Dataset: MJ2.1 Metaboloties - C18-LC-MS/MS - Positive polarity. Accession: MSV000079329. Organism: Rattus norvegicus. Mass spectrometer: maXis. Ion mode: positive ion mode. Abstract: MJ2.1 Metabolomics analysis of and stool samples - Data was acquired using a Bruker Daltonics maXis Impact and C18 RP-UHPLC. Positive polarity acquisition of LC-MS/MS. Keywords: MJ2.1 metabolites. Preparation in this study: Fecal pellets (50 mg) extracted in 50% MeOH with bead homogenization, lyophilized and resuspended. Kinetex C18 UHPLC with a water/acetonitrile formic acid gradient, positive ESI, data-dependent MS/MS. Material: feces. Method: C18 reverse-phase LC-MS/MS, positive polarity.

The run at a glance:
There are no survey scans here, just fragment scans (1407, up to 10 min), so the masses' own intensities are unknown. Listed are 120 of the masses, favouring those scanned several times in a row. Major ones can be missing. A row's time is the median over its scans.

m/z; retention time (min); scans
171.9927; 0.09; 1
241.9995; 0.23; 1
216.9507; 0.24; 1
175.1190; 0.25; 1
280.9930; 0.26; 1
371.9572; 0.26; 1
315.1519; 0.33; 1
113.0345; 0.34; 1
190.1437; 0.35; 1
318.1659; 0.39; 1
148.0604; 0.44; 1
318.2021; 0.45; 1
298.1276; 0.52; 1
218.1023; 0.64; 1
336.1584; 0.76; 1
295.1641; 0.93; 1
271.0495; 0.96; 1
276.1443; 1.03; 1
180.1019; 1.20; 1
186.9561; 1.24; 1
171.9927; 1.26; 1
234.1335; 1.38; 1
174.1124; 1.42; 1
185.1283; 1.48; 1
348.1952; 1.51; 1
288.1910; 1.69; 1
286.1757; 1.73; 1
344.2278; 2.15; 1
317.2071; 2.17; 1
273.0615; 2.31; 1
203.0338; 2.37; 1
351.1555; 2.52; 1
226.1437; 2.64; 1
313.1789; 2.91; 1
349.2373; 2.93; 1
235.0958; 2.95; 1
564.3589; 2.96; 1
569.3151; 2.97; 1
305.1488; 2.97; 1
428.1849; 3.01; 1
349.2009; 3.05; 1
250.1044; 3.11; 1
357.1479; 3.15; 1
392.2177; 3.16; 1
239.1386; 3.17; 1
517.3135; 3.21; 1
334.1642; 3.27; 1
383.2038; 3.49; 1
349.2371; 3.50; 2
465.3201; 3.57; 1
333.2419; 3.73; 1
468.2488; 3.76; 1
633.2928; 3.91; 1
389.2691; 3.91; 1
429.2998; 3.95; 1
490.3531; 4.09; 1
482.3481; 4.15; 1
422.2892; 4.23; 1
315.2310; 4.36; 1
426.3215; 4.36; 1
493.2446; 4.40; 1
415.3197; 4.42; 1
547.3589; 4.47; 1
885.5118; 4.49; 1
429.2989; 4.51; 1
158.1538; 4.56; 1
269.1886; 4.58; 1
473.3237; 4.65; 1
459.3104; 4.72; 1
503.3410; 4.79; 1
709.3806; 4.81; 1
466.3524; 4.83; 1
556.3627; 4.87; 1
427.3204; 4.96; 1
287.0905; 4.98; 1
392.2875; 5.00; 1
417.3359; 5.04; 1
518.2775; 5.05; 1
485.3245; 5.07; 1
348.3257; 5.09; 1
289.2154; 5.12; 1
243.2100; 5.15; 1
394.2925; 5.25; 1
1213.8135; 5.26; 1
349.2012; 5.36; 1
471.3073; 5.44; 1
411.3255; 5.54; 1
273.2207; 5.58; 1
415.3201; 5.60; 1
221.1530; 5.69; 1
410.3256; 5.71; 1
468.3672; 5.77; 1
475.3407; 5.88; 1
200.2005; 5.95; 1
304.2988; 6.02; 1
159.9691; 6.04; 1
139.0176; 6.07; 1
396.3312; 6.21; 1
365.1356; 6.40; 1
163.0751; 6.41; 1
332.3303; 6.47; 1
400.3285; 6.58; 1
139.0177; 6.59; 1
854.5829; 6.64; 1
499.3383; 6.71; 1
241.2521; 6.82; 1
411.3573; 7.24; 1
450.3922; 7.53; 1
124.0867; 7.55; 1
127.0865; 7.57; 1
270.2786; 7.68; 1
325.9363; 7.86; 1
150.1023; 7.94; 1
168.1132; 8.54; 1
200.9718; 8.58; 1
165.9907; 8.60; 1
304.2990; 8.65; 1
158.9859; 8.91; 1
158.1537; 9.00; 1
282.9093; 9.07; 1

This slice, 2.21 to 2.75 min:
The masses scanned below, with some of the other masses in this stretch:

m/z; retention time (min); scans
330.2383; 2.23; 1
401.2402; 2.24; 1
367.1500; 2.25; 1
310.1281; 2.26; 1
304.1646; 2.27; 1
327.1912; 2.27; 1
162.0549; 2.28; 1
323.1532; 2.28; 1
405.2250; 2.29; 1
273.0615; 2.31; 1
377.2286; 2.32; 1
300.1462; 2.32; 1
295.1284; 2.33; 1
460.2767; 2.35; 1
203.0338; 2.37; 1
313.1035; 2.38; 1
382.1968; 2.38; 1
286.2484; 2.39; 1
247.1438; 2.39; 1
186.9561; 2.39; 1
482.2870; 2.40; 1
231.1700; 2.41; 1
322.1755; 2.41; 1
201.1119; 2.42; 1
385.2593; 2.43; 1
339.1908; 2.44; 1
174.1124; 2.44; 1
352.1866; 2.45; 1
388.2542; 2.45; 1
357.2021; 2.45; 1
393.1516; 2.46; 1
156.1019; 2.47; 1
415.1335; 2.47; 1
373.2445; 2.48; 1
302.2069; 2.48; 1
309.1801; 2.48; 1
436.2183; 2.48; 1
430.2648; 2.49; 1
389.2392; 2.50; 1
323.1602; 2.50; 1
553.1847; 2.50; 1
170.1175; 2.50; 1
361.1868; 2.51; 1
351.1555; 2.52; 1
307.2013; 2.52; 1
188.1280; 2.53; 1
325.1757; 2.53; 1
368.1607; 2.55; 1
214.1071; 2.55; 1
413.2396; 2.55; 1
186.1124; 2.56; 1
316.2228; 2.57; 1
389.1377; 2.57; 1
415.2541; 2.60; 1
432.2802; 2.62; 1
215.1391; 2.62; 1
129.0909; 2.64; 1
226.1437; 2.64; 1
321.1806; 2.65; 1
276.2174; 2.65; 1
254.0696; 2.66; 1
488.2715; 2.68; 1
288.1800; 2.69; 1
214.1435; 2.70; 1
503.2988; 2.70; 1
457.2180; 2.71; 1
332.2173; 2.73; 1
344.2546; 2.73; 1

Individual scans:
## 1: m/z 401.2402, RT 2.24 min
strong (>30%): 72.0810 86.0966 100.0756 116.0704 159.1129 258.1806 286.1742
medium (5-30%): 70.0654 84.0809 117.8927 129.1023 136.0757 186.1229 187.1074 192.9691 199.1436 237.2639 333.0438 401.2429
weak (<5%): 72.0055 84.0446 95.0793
C18H33N4O6+; most likely C18H32N4O6 as [M+H]+. No structure assigned. Likely class: Carboxylic acids and derivatives.
Peak assignments:
- 70.0654 C4H8N+
- 72.0810 C4H10N+
- 84.0446 C4H6NO+
- 84.0809 C5H10N+
- 86.0966 C5H12N+
- 100.0756 C5H10NO+
- 116.0704 C5H10NO2+
- 129.1023 C6H13N2O+
- 136.0757 C8H10NO+
- 159.1129 C7H15N2O2+
- 186.1229 C8H16N3O2+
- 187.1074 C8H15N2O3+
- 199.1436 C10H19N2O2+
- 258.1806 C12H24N3O3+
- 401.2429 C18H33N4O6+ precursor

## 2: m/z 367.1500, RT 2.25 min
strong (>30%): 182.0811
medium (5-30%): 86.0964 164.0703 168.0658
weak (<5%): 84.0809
Ion formula probably C17H23N2O7+.
Peak assignments:
- 84.0809 C5H10N+
- 86.0964 C5H12N+
- 164.0703 C9H10NO2+
- 168.0658 C8H10NO3+
- 182.0811 C9H12NO3+

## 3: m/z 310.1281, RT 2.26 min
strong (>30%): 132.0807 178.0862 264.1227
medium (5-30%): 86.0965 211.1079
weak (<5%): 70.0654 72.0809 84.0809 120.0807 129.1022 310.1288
Ion formula probably C15H20NO6+. This spectrum alone may not be enough to confirm it.
Peak assignments:
- 70.0654 C4H8N+
- 72.0809 C4H10N+
- 84.0809 C5H10N+
- 86.0965 C5H12N+
- 120.0807 C8H10N+
- 132.0807 C9H10N+
- 178.0862 C10H12NO2+
- 264.1227 C14H18NO4+ loss of CH2O2
- 310.1288 C15H20NO6+ precursor

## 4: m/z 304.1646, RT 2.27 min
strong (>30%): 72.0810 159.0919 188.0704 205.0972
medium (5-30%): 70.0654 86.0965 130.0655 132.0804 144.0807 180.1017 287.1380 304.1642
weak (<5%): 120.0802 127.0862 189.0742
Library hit: Val-trp; C16H21N3O3; [M+H]+; CC(C)C(N)C(=O)NC(Cc1c[nH]c2ccccc12)C(=O)O. Regioisomers cannot be ruled out by MS2. Compound class: Organic acids and derivatives / Carboxylic acids and derivatives.
Peak assignments:
- 70.0654 C4H8N+
- 72.0810 C4H10N+ valine immonium
- 86.0965 C5H12N+
- 120.0802 C8H10N+
- 127.0862 C6H11N2O+
- 130.0655 C9H8N+ indolylmethyl (quinolinium)
- 132.0804 C9H10N+ (piece *Cc1c[nH]c2ccccc12)
- 144.0807 C10H10N+
- 159.0919 C10H11N2+ tryptophan immonium
- 180.1017 C10H14NO2+
- 188.0704 C11H10NO2+ (piece *C(Cc1c[nH]c2ccccc12)C(=O)O)
- 205.0972 C11H13N2O2+ (piece *NC(Cc1c[nH]c2ccccc12)C(=O)O)
- 287.1380 C16H19N2O3+ loss of NH3
- 304.1642 C16H22N3O3+ precursor

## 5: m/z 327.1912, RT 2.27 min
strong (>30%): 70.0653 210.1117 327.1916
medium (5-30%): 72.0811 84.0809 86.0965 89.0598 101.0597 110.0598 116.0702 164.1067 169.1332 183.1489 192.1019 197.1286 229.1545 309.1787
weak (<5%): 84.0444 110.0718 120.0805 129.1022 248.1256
C16H27N2O5+; most likely C16H26N2O5 as [M+H]+. No structure assigned. Likely class: Carboxylic acids and derivatives.
Peak assignments:
- 70.0653 C4H8N+
- 72.0811 C4H10N+
- 84.0444 C4H6NO+
- 84.0809 C5H10N+
- 86.0965 C5H12N+
- 89.0598 C4H9O2+
- 101.0597 C5H9O2+
- 110.0598 C6H8NO+
- 116.0702 C5H10NO2+
- 120.0805 C8H10N+
- 129.1022 C6H13N2O+
- 164.1067 C10H14NO+
- 169.1332 C9H17N2O+
- 183.1489 C10H19N2O+
- 192.1019 C11H14NO2+
- 197.1286 C10H17N2O2+
- 210.1117 C11H16NO3+
- 229.1545 C11H21N2O3+ loss of C5H6O2
- 327.1916 C16H27N2O5+ precursor

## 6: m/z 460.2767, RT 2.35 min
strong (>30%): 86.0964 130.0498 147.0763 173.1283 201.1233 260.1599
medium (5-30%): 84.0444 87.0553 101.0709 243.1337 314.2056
C20H38N5O7+; most likely C20H37N5O7 as [M+H]+. No structure assigned.
Peak assignments:
- 84.0444 C4H6NO+
- 86.0964 C5H12N+
- 87.0553 C3H7N2O+
- 101.0709 C4H9N2O+
- 130.0498 C5H8NO3+
- 147.0763 C5H11N2O3+
- 173.1283 C8H17N2O2+
- 201.1233 C9H17N2O3+
- 243.1337 C11H19N2O4+
- 260.1599 C11H22N3O4+

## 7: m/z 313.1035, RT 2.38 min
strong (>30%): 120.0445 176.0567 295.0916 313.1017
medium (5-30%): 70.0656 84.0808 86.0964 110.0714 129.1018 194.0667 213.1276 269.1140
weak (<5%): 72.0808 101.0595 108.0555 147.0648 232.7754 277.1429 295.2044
Neutral losses: CO2 to 269.1140. Small ions: 86.0964 C5H12N+, 84.0808 C5H10N+, 70.0656 C4H8N+.

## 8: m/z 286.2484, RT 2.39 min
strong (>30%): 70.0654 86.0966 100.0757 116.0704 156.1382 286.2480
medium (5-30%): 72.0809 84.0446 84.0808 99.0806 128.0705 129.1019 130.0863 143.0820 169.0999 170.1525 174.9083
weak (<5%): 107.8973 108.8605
C15H32N3O2+; most likely C15H31N3O2 as [M+H]+. No structure assigned.
Peak assignments:
- 70.0654 C4H8N+
- 72.0809 C4H10N+
- 84.0446 C4H6NO+
- 84.0808 C5H10N+
- 86.0966 C5H12N+
- 99.0806 C6H11O+
- 100.0757 C5H10NO+
- 116.0704 C5H10NO2+
- 128.0705 C6H10NO2+
- 129.1019 C6H13N2O+
- 130.0863 C6H12NO2+
- 143.0820 C6H11N2O2+
- 156.1382 C9H18NO+
- 286.2480 C15H32N3O2+ precursor

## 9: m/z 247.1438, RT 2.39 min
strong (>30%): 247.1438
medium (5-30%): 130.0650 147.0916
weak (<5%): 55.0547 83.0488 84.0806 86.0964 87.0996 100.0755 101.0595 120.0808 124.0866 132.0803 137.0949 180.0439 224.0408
Composition C14H19N2O2+; not identified further.
Peak assignments:
- 55.0547 C4H7+
- 83.0488 C5H7O+
- 84.0806 C5H10N+
- 86.0964 C5H12N+
- 100.0755 C5H10NO+
- 101.0595 C5H9O2+
- 120.0808 C8H10N+
- 130.0650 C9H8N+
- 132.0803 C9H10N+
- 147.0916 C9H11N2+
- 247.1438 C14H19N2O2+ precursor

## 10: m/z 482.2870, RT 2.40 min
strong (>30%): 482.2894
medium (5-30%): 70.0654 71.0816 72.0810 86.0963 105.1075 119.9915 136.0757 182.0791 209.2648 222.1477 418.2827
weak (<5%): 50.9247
Small ions: 136.0757 C8H10NO+, 86.0963 C5H12N+, 72.0810 C4H10N+, 70.0654 C4H8N+.

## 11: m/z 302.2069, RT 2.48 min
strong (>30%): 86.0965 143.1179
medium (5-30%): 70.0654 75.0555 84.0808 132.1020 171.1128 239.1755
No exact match. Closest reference: ValylIsoleucine, CCC(C)C(NC(=O)C(N)C(C)C)C(=O)O ([M+H]+ 231.1703), shifted by +71.0371 (+C3H5NO). 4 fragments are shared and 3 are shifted. So [M+H]+ of C14H27N3O4. The link is tentative.
Peak assignments:
- 70.0654 C4H8N+
- 84.0808 C5H10N+
- 86.0965 C5H12N+
- 132.1020 C6H14NO2+
- 143.1179 C7H15N2O+

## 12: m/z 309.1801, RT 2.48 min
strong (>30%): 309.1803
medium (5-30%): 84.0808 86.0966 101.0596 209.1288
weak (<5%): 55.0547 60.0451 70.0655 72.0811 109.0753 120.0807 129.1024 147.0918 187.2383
Ion formula probably C16H25N2O4+. A better scan would help confirm this.
Peak assignments:
- 55.0547 C4H7+
- 60.0451 C2H6NO+
- 70.0655 C4H8N+
- 72.0811 C4H10N+
- 84.0808 C5H10N+
- 86.0966 C5H12N+
- 101.0596 C5H9O2+
- 109.0753 C6H9N2+
- 120.0807 C8H10N+
- 129.1024 C6H13N2O+
- 147.0918 C9H11N2+
- 209.1288 C11H17N2O2+
- 309.1803 C16H25N2O4+ precursor

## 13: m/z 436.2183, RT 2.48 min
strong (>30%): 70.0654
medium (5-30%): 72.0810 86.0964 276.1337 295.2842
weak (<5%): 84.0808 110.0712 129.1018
Small ions: 86.0964 C5H12N+, 72.0810 C4H10N+, 70.0654 C4H8N+.

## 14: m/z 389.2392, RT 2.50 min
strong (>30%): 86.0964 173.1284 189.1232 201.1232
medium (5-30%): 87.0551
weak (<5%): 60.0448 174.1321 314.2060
C17H33N4O6+; most likely C17H32N4O6 as [M+H]+. No structure assigned. Likely class: Polypeptides.
Possible structures for C17H32N4O6 [M+H]+ (probability):
- CC(C)CC(NC(=O)C(N)CO)C(=O)NC(CC(C)C)C(=O)NCC(=O)O (in silico) (0.12)
- CCC(C)C(NC(=O)C(N)CO)C(=O)NC(CC(C)C)C(=O)NCC(=O)O (in silico) (0.03)
- something else (0.85)
Peak assignments:
- 60.0448 C2H6NO+
- 86.0964 C5H12N+
- 87.0551 C3H7N2O+
- 173.1284 C8H17N2O2+
- 189.1232 C8H17N2O3+
- 201.1232 C9H17N2O3+
- 314.2060 C15H28N3O4+ loss of C2H5NO2

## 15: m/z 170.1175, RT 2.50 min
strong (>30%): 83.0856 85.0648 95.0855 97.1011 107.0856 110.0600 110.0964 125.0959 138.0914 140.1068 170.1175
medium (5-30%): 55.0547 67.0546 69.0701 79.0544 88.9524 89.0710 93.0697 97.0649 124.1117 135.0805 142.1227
Composition C9H16NO2+; not identified further.
Peak assignments:
- 55.0547 C4H7+
- 67.0546 C5H7+
- 69.0701 C5H9+
- 79.0544 C6H7+ loss of C3H9NO2
- 83.0856 C6H11+ loss of C3H5NO2
- 85.0648 C5H9O+ loss of C4H7NO
- 93.0697 C7H9+ loss of C2H7NO2
- 95.0855 C7H11+ loss of C2H5NO2
- 97.0649 C6H9O+ loss of C3H7NO
- 97.1011 C7H13+ loss of C2H3NO2
- 107.0856 C8H11+ loss of CH5NO2
- 110.0600 C6H8NO+ loss of C3H8O
- 110.0964 C7H12N+ loss of C2H4O2
- 124.1117 C8H14N+ loss of CH2O2
- 125.0959 C8H13O+ loss of CH3NO
- 135.0805 C9H11O+ loss of H2O + NH3
- 138.0914 C8H12NO+ loss of CH4O
- 140.1068 C8H14NO+ loss of CH2O
- 142.1227 C8H16NO+ loss of CO
- 170.1175 C9H16NO2+ precursor

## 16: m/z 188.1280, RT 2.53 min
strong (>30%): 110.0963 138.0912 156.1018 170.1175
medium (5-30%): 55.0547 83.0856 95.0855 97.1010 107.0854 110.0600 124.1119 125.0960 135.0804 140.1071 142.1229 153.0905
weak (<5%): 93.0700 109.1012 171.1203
C9H18NO3+; most likely C9H17NO3 as [M+H]+. No structure assigned.
Peak assignments:
- 55.0547 C4H7+
- 83.0856 C6H11+
- 93.0700 C7H9+
- 95.0855 C7H11+ loss of C2H7NO3
- 97.1010 C7H13+ loss of C2H5NO3
- 107.0854 C8H11+
- 109.1012 C8H13+ loss of CH5NO3
- 110.0600 C6H8NO+
- 110.0963 C7H12N+ loss of C2H6O3
- 124.1119 C8H14N+ loss of CH2O2 + H2O
- 125.0960 C8H13O+ loss of CH5NO2
- 135.0804 C9H11O+ loss of 2 H2O + NH3
- 138.0912 C8H12NO+
- 140.1071 C8H14NO+ loss of CH4O2
- 142.1229 C8H16NO+ loss of CH2O2
- 153.0905 C9H13O2+ loss of H2O + NH3
- 156.1018 C8H14NO2+ loss of CH4O
- 170.1175 C9H16NO2+ loss of H2O

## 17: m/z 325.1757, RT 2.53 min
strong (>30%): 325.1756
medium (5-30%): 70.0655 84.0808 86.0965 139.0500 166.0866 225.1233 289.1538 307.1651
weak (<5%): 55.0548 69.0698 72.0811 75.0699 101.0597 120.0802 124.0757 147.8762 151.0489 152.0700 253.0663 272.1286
Level 4: C16H24N2O5 | [M+H]+.
Peak assignments:
- 55.0548 C4H7+
- 69.0698 C5H9+
- 70.0655 C4H8N+
- 72.0811 C4H10N+
- 84.0808 C5H10N+
- 86.0965 C5H12N+
- 101.0597 C5H9O2+
- 120.0802 C8H10N+
- 124.0757 C7H10NO+
- 139.0500 C6H7N2O2+
- 152.0700 C8H10NO2+
- 166.0866 C9H12NO2+
- 225.1233 C11H17N2O3+
- 272.1286 C16H18NO3+ loss of 2 H2O + NH3
- 289.1538 C16H21N2O3+ loss of 2 H2O
- 307.1651 C16H23N2O4+ loss of H2O
- 325.1756 C16H25N2O5+ precursor

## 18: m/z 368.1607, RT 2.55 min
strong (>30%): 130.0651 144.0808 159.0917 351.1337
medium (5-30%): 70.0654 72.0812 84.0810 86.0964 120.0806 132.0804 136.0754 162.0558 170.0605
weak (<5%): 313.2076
[M+H]+ of C20H21N3O4; probably Tryptophyltyrosine, NC(Cc1c[nH]c2ccccc12)C(=O)NC(Cc1ccc(O)cc1)C(=O)O or a near isomer. Likely class: Carboxylic acids and derivatives.
Peak assignments:
- 70.0654 C4H8N+
- 72.0812 C4H10N+
- 84.0810 C5H10N+
- 86.0964 C5H12N+
- 120.0806 C8H10N+
- 130.0651 C9H8N+
- 132.0804 C9H10N+
- 136.0754 C8H10NO+
- 144.0808 C10H10N+
- 159.0917 C10H11N2+
- 162.0558 C9H8NO2+
- 170.0605 C11H8NO+
- 351.1337 C20H19N2O4+ loss of NH3

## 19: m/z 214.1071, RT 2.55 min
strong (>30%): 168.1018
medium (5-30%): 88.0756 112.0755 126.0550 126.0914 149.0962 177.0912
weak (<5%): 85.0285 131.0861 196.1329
C10H16NO4+; most likely C10H15NO4 as [M+H]+. No structure assigned. Likely class: Carboxylic acids and derivatives.
Peak assignments:
- 85.0285 C4H5O2+
- 88.0756 C4H10NO+
- 112.0755 C6H10NO+
- 126.0550 C6H8NO2+ loss of C4H8O2
- 126.0914 C7H12NO+ loss of C3H4O3
- 168.1018 C9H14NO2+ loss of CH2O2

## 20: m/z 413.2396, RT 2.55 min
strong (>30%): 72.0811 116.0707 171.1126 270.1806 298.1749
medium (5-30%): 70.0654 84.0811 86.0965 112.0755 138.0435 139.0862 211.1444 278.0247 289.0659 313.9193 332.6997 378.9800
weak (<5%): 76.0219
Ion formula probably C19H33N4O6+. This ion alone may not settle the call.
Peak assignments:
- 70.0654 C4H8N+
- 72.0811 C4H10N+
- 84.0811 C5H10N+
- 86.0965 C5H12N+
- 112.0755 C6H10NO+
- 116.0707 C5H10NO2+
- 139.0862 C7H11N2O+
- 171.1126 C8H15N2O2+
- 211.1444 C11H19N2O2+
- 270.1806 C13H24N3O3+
- 298.1749 C14H24N3O4+

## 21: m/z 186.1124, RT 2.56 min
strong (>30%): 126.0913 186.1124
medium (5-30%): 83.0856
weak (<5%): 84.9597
Composition C9H16NO3+; not identified further.
Peak assignments:
- 83.0856 C6H11+
- 126.0913 C7H12NO+ loss of C2H4O2
- 186.1124 C9H16NO3+ precursor

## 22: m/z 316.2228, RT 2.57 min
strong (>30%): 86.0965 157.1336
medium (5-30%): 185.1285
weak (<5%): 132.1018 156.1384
C15H30N3O4+; most likely C15H29N3O4 as [M+H]+. No structure assigned.
Possible structures for C15H29N3O4 [M+H]+ (probability):
- Ala-Ile-Ile, CCC(C)C(NC(=O)C(NC(=O)C(C)N)C(C)CC)C(=O)O (0.08)
- Ala-Ile-Leu, CCC(C)C(NC(=O)C(C)N)C(=O)NC(CC(C)C)C(=O)O (0.06)
- Ala-Leu-Ile, CCC(C)C(NC(=O)C(CC(C)C)NC(=O)C(C)N)C(=O)O (0.05)
- Ala-Leu-Leu, CC(C)CC(NC(=O)C(CC(C)C)NC(=O)C(C)N)C(=O)O (0.03)
- something else (0.78)
Peak assignments:
- 86.0965 C5H12N+
- 132.1018 C6H14NO2+
- 156.1384 C9H18NO+
- 157.1336 C8H17N2O+
- 185.1285 C9H17N2O2+

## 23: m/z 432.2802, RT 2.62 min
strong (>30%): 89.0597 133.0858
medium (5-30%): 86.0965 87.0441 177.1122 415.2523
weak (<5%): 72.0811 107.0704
Composition C18H42NO10+; not identified further. Likely class: Organooxygen compounds.
Peak assignments:
- 87.0441 C4H7O2+
- 89.0597 C4H9O2+
- 107.0704 C4H11O3+
- 133.0858 C6H13O3+
- 177.1122 C8H17O4+
- 415.2523 C18H39O10+ loss of NH3

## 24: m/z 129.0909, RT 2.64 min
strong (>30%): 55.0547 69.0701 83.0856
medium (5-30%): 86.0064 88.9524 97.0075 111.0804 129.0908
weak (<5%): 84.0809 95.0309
C7H13O2+; most likely C7H12O2 as [M+H]+. No structure assigned. Likely class: Lactones.
Peak assignments:
- 55.0547 C4H7+ loss of C3H6O2
- 69.0701 C5H9+ loss of C2H4O2
- 83.0856 C6H11+ loss of CH2O2
- 111.0804 C7H11O+ loss of H2O
- 129.0908 C7H13O2+ precursor

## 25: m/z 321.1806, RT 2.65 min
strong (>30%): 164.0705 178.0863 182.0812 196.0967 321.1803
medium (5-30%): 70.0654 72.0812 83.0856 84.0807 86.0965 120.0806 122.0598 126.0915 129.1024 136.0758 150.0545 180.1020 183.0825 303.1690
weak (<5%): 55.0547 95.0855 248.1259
Ion formula probably C17H25N2O4+.
Peak assignments:
- 55.0547 C4H7+
- 70.0654 C4H8N+
- 72.0812 C4H10N+
- 83.0856 C6H11+
- 84.0807 C5H10N+
- 86.0965 C5H12N+
- 95.0855 C7H11+
- 120.0806 C8H10N+
- 122.0598 C7H8NO+
- 126.0915 C7H12NO+
- 129.1024 C6H13N2O+
- 136.0758 C8H10NO+
- 150.0545 C8H8NO2+
- 164.0705 C9H10NO2+
- 178.0863 C10H12NO2+
- 180.1020 C10H14NO2+
- 182.0812 C9H12NO3+
- 196.0967 C10H14NO3+
- 303.1690 C17H23N2O3+ loss of H2O
- 321.1803 C17H25N2O4+ precursor

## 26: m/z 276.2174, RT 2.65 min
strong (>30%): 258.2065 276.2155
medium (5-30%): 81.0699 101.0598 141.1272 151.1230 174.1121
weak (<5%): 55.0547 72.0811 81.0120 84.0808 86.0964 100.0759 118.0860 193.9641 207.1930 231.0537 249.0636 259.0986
C14H30NO4+; most likely C14H29NO4 as [M+H]+. No structure assigned.
Peak assignments:
- 55.0547 C4H7+
- 72.0811 C4H10N+
- 81.0699 C6H9+
- 84.0808 C5H10N+
- 86.0964 C5H12N+
- 100.0759 C5H10NO+
- 101.0598 C5H9O2+
- 118.0860 C5H12NO2+
- 141.1272 C9H17O+
- 174.1121 C8H16NO3+
- 258.2065 C14H28NO3+ loss of H2O
- 276.2155 C14H30NO4+ precursor

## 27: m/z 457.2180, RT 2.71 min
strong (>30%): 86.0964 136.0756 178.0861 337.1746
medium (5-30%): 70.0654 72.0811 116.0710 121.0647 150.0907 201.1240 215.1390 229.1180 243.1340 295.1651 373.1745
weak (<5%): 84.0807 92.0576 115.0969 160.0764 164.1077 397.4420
C21H33N2O9+; most likely C21H32N2O9 as [M+H]+. No structure assigned. Likely class: Carboxylic acids and derivatives.
Peak assignments:
- 70.0654 C4H8N+
- 72.0811 C4H10N+
- 84.0807 C5H10N+
- 86.0964 C5H12N+
- 116.0710 C5H10NO2+
- 121.0647 C8H9O+
- 136.0756 C8H10NO+
- 150.0907 C9H12NO+
- 160.0764 C10H10NO+
- 164.1077 C10H14NO+
- 178.0861 C10H12NO2+
- 201.1240 C9H17N2O3+
- 215.1390 C10H19N2O3+
- 229.1180 C10H17N2O4+
- 243.1340 C11H19N2O4+
- 295.1651 C15H23N2O4+
- 337.1746 C17H25N2O5+
- 373.1745 C20H25N2O5+

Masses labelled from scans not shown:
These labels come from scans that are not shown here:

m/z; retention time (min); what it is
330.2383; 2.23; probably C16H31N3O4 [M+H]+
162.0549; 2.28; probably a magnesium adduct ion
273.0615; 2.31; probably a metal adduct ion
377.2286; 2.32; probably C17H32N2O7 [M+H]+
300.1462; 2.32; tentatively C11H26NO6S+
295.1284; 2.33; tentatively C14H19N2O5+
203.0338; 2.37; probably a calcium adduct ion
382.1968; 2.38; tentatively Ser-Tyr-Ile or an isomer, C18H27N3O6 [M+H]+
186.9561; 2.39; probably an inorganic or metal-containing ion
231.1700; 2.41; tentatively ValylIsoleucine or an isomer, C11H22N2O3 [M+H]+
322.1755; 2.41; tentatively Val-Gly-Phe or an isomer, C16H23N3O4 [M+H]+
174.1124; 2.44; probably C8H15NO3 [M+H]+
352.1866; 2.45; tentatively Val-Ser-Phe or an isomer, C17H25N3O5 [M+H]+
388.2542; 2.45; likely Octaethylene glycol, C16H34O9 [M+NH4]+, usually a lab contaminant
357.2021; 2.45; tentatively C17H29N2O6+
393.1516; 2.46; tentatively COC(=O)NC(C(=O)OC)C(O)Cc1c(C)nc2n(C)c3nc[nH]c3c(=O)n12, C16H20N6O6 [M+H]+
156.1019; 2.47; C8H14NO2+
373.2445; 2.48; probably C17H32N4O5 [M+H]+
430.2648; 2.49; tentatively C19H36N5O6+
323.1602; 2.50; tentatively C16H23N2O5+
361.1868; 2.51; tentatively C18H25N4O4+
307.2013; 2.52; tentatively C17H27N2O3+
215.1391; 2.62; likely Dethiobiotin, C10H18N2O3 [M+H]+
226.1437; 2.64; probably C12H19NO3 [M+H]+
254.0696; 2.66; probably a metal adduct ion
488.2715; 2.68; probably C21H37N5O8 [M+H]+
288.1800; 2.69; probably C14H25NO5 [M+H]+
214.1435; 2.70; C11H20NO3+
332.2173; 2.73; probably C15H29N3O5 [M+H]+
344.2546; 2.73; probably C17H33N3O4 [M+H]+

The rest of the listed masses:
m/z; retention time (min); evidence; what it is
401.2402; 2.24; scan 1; probably C18H32N4O6 [M+H]+
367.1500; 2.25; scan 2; tentatively C17H23N2O7+
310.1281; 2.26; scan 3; tentatively C15H20NO6+
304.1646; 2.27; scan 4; putatively Val-trp, C16H21N3O3 [M+H]+
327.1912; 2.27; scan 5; probably C16H26N2O5 [M+H]+
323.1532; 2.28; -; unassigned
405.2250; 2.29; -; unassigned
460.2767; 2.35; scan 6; probably C20H37N5O7 [M+H]+
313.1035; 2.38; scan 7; unassigned
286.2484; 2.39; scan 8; probably C15H31N3O2 [M+H]+
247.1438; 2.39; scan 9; C14H19N2O2+
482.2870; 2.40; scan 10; unassigned
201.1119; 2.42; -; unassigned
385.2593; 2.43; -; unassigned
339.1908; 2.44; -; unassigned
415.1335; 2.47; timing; probably [M+Na]+ of the molecule that gives 393.1516 (C16H20N6O6)
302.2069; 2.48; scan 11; probably C14H27N3O4 [M+H]+
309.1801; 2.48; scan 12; tentatively C16H25N2O4+
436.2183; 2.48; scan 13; unassigned
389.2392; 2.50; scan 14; probably C17H32N4O6 [M+H]+
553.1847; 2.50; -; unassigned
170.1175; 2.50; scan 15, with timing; probably [M+H-H2O]+ of the molecule that gives 188.1280 (C9H17NO3)
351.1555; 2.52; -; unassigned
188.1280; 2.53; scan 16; probably C9H17NO3 [M+H]+
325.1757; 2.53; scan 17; probably C16H24N2O5 [M+H]+
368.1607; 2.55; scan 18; likely Tryptophyltyrosine or an isomer, C20H21N3O4 [M+H]+
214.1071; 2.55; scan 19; probably C10H15NO4 [M+H]+
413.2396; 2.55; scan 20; tentatively C19H33N4O6+
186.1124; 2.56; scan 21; C9H16NO3+
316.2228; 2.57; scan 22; probably C15H29N3O4 [M+H]+
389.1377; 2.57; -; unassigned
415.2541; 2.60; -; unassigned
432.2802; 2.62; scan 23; C18H42NO10+
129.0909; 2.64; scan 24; probably C7H12O2 [M+H]+
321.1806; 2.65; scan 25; tentatively C17H25N2O4+
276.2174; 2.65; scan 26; probably C14H29NO4 [M+H]+
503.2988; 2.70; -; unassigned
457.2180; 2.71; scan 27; probably C21H32N2O9 [M+H]+

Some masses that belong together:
- At 2.46 min, 2 masses probably come from one molecule, tentatively COC(=O)NC(C(=O)OC)C(O)Cc1c(C)nc2n(C)c3nc[nH]c3c(=O)n12 (C16H20N6O6): 393.1516 [M+H]+ and 415.1335 [M+Na]+.
- At 2.53 min, 2 masses probably come from one molecule, C9H17NO3: 188.1280 [M+H]+ and 170.1175 [M+H-H2O]+.